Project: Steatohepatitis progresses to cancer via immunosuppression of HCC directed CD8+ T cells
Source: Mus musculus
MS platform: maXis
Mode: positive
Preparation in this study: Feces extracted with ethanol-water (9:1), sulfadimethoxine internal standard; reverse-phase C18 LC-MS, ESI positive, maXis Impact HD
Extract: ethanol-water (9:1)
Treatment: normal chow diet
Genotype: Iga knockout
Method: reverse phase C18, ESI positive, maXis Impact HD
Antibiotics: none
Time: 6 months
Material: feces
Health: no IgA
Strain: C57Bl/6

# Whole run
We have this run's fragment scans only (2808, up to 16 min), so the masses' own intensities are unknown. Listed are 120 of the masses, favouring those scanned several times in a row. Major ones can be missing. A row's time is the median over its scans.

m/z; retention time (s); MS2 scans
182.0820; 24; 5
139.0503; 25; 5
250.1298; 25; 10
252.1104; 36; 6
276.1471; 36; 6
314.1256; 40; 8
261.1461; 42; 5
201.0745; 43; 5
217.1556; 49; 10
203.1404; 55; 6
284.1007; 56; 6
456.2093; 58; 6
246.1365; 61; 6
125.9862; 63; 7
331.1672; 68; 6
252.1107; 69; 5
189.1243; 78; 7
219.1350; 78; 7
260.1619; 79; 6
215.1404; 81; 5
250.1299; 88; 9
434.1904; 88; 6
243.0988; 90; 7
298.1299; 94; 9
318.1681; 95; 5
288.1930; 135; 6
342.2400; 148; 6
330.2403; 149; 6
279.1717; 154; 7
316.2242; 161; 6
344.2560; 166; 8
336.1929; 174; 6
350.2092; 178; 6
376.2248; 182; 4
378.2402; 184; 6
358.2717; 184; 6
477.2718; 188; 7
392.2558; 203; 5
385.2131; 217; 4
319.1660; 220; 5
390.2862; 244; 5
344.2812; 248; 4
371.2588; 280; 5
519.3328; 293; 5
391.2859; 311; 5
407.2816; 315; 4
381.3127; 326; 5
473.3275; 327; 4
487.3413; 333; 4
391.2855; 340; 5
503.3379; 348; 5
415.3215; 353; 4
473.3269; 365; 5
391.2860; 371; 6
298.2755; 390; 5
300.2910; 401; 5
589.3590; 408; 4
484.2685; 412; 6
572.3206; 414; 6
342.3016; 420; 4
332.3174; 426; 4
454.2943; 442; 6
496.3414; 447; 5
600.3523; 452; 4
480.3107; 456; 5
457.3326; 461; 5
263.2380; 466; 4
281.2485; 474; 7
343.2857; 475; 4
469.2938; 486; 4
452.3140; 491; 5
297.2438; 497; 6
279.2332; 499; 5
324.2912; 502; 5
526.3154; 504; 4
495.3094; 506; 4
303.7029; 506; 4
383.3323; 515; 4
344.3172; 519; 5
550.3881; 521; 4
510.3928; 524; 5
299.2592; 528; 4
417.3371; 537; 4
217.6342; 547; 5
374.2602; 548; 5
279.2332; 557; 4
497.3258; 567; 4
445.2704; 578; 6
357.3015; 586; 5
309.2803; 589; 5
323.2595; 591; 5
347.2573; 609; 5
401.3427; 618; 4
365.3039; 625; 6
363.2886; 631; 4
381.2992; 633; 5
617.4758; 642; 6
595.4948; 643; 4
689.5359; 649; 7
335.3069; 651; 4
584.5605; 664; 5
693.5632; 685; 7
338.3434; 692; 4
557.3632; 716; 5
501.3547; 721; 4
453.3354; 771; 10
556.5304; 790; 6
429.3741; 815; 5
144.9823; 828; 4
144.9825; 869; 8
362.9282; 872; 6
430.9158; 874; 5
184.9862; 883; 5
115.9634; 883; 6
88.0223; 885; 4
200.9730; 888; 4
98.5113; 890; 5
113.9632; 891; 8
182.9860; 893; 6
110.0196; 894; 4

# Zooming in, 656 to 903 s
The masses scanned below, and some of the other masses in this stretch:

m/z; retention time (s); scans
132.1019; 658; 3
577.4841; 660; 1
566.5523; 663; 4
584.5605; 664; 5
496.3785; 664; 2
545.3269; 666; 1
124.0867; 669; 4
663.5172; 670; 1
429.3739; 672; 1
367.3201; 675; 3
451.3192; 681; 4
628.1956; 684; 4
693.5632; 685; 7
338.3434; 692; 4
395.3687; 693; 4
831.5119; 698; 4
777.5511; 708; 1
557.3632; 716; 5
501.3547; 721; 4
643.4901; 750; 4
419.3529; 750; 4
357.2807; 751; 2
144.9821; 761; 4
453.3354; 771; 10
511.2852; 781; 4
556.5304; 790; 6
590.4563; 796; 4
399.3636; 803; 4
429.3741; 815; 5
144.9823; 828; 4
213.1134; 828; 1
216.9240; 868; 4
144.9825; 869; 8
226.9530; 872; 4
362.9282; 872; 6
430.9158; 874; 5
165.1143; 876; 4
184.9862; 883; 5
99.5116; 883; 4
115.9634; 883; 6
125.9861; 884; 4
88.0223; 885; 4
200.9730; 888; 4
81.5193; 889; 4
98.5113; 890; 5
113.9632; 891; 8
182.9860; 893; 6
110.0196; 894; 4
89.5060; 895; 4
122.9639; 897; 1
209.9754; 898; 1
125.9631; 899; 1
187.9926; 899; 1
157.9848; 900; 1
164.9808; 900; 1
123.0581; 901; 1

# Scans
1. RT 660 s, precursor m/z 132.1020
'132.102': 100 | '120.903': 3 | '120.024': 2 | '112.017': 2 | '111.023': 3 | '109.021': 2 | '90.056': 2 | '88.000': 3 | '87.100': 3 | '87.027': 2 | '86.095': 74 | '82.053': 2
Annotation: Composition C6H14NO2+; not identified further. A better scan would help confirm this.

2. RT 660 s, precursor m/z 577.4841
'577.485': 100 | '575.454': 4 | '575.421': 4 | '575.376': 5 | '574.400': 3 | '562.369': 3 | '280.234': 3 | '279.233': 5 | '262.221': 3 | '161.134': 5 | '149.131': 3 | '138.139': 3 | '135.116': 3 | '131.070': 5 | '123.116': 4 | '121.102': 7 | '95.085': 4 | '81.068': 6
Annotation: Ion formula probably C36H65O5+.

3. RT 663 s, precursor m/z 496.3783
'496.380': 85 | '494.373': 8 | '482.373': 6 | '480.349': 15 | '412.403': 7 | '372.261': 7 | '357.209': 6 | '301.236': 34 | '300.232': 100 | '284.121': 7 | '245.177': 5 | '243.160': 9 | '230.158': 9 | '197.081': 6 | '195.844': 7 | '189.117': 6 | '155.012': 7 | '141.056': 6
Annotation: Ion formula probably C32H50NO3+. A better scan would help confirm this.
Assigned peaks: 141.056 C7H9O3+ | 300.232 C20H30NO+ | 480.349 C31H46NO3+

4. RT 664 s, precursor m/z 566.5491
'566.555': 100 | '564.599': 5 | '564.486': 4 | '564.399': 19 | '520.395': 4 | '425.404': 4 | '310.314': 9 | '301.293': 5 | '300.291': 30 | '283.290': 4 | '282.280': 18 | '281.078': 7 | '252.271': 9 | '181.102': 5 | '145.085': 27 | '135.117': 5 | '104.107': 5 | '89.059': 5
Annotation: Ion formula probably C36H72NO3+. A better scan would help confirm this.

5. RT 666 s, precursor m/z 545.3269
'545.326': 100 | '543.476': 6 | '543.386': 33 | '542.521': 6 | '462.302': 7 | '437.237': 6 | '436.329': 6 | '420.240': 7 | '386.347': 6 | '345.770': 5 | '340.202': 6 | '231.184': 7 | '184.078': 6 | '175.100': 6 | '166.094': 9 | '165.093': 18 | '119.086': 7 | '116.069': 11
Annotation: Low-mass fragments fit 119.086 C9H11+.

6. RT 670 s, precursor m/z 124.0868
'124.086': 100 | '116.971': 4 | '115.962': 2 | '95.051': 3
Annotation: Ion formula probably C6H10N3+. A better scan would help confirm this.

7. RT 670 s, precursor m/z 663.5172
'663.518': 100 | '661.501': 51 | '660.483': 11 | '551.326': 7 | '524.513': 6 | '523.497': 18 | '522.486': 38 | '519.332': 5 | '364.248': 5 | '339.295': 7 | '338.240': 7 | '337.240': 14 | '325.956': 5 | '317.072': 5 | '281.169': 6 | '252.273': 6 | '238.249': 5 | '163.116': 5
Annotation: Ion formula probably C36H73NO7P+. The selected precursor is its M+1 isotope peak.

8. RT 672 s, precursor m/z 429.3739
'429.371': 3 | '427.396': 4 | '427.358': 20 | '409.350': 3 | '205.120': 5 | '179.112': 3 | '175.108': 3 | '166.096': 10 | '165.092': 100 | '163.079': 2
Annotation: Composition C29H49O2+; not identified further. A better scan would help confirm this.
Assigned peaks: 165.092 C10H13O2+ | 429.371 C29H49O2+ precursor

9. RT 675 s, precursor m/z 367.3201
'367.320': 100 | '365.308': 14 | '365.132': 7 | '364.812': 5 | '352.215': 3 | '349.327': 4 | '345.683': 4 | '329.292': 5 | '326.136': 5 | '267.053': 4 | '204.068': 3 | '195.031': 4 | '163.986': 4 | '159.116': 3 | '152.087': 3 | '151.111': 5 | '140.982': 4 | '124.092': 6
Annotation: Ion formula probably C21H44NaO3+. A better scan would help confirm this.

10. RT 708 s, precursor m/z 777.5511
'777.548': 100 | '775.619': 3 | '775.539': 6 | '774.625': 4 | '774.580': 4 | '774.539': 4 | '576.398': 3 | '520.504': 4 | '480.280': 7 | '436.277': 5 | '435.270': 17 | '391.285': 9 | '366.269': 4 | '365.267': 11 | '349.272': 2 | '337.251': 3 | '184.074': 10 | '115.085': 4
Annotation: Unassigned.

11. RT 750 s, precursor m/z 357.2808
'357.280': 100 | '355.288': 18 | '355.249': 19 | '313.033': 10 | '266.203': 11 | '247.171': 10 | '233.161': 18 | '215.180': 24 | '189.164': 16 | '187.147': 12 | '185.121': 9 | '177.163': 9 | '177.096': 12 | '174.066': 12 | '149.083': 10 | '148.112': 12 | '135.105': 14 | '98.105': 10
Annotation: Ion formula probably C24H37O2+. Possibly formed in the source.

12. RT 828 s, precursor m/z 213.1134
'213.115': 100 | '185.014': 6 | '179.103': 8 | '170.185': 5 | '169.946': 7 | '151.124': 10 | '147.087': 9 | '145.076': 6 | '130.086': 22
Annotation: Low-mass fragments fit 145.076 C9H9N2+.

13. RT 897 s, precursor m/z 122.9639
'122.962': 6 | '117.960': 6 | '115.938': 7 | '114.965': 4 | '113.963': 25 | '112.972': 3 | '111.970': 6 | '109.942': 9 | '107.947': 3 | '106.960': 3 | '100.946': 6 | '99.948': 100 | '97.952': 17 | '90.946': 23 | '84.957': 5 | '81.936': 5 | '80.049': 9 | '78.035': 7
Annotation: Likely iron adduct ion: FeC3H3N2+.

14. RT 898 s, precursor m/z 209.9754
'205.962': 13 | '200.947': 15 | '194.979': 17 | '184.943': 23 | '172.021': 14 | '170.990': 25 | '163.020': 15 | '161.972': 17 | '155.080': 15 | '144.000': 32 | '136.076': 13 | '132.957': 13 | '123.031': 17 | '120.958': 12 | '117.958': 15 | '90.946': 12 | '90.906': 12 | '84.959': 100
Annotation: Mass differences fit CH4S to 161.972.

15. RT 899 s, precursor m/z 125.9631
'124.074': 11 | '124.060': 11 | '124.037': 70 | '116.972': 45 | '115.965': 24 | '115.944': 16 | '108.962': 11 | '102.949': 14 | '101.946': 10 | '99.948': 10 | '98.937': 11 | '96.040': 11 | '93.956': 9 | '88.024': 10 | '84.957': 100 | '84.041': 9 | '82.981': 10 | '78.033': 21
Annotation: Likely inorganic or metal-containing ion.

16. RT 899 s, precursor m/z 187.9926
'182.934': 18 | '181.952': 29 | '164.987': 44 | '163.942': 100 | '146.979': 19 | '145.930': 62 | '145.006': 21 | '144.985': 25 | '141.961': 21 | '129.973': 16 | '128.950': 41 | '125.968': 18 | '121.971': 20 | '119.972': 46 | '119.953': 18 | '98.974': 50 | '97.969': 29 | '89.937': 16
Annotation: Likely inorganic or metal-containing ion.

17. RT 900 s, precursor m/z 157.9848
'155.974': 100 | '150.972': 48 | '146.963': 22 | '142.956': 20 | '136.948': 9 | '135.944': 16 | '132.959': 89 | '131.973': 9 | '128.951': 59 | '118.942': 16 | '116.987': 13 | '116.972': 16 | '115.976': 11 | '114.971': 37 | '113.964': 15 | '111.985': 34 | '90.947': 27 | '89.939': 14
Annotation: Likely inorganic or metal-containing ion.

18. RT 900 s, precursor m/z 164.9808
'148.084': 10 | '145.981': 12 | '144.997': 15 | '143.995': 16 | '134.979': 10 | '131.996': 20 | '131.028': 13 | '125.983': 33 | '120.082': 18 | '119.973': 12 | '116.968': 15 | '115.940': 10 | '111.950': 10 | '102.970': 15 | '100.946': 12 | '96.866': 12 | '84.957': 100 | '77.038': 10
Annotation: Likely inorganic or metal-containing ion.

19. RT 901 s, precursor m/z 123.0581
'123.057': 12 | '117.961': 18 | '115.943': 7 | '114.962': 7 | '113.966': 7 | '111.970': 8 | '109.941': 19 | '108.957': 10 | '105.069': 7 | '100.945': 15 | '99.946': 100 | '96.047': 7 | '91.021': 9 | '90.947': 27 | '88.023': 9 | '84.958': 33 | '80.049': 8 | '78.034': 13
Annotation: Unknown.

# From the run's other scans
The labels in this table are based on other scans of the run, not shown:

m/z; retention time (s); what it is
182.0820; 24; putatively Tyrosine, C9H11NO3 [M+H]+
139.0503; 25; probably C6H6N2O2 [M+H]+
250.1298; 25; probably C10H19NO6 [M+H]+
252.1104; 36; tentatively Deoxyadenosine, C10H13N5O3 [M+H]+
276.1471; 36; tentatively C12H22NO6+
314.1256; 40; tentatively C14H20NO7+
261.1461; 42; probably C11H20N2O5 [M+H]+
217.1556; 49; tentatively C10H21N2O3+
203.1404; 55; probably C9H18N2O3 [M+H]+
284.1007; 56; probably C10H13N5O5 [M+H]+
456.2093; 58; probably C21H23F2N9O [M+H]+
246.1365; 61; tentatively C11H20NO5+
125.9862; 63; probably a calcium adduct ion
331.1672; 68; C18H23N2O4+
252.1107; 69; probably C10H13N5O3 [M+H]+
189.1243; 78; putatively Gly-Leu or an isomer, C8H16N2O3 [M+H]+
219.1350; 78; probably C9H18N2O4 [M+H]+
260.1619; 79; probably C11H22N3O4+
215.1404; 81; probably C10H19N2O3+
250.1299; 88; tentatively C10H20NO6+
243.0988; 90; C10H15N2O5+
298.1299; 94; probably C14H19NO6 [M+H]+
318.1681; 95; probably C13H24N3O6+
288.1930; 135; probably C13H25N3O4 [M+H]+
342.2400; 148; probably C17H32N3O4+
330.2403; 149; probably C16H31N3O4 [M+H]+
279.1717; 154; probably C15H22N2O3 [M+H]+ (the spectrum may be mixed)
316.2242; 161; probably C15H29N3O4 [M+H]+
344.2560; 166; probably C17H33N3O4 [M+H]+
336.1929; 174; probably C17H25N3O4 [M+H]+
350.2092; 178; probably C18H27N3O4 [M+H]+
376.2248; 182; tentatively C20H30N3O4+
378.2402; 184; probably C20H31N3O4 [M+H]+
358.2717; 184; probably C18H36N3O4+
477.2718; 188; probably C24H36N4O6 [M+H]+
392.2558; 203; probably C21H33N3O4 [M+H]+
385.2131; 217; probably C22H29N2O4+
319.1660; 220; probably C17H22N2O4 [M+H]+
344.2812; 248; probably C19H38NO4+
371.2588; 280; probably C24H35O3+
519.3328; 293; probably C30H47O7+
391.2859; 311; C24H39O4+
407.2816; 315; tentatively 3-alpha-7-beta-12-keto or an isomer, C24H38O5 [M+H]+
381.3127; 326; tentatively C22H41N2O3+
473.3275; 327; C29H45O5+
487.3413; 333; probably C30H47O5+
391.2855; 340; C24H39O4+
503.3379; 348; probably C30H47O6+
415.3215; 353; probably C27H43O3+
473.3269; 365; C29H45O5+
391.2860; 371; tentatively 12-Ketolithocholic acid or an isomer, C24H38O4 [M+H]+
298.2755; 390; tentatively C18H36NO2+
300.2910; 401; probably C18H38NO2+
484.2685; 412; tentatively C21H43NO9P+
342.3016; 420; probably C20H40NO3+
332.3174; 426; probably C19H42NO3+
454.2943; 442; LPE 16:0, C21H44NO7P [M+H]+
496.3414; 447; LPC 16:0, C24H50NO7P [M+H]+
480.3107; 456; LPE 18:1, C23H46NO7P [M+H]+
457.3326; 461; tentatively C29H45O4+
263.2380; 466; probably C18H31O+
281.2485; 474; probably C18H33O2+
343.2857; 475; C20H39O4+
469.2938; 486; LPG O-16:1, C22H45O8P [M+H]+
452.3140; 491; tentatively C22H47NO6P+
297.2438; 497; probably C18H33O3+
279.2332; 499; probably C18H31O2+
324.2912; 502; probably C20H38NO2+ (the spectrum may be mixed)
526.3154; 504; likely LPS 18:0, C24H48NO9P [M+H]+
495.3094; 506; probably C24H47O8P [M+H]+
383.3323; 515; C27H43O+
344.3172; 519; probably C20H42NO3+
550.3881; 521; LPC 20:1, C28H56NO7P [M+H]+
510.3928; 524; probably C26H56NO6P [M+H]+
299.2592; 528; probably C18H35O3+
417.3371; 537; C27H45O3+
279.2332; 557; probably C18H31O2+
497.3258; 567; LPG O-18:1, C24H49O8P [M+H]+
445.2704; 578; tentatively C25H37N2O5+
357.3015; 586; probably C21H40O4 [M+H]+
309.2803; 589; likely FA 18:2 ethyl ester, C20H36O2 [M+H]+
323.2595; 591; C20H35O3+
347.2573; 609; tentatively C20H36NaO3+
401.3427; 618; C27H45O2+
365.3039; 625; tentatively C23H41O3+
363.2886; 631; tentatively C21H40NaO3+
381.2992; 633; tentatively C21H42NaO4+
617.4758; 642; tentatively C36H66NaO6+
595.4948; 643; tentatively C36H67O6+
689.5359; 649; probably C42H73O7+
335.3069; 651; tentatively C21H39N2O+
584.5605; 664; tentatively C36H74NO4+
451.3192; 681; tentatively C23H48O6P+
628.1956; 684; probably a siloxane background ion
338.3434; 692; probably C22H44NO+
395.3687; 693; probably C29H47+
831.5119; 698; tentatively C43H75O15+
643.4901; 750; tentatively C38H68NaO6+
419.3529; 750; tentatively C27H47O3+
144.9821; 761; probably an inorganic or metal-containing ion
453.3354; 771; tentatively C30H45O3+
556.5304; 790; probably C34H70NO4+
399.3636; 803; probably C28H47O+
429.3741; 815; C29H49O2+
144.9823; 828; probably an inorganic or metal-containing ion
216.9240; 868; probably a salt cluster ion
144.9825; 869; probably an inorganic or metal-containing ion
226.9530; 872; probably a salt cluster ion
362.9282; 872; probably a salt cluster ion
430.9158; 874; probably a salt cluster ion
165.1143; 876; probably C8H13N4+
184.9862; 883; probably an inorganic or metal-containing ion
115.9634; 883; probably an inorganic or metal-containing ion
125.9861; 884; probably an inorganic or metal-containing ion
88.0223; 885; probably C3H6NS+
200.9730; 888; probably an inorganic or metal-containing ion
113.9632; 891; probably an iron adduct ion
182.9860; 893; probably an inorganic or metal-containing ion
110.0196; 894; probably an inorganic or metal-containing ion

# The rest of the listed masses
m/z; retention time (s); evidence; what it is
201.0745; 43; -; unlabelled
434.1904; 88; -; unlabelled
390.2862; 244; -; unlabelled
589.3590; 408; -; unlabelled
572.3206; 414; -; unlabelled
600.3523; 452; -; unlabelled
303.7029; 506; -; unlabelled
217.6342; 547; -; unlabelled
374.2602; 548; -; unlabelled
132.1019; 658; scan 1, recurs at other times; probably C6H14NO2+ (perhaps background, or a peak's tail)
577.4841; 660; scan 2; tentatively C36H65O5+
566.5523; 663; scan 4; tentatively C36H72NO3+
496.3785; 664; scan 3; tentatively C32H50NO3+
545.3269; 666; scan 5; unlabelled
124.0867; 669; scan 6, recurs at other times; tentatively C6H10N3+ (perhaps background, or a peak's tail)
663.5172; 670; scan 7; perhaps an isotope peak of C36H73NO7P+
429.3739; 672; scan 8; probably C29H49O2+
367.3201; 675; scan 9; tentatively C21H44NaO3+
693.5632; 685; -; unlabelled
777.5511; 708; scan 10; unlabelled
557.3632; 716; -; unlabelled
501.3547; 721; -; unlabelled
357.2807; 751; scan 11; tentatively C24H37O2+
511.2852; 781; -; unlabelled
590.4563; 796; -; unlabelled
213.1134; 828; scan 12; unlabelled
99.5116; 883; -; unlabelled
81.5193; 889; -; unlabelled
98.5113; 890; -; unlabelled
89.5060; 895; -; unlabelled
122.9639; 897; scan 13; probably an iron adduct ion
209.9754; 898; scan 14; unlabelled
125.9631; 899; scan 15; probably an inorganic or metal-containing ion
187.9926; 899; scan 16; probably an inorganic or metal-containing ion
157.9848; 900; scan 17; probably an inorganic or metal-containing ion
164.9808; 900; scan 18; probably an inorganic or metal-containing ion
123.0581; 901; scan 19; unlabelled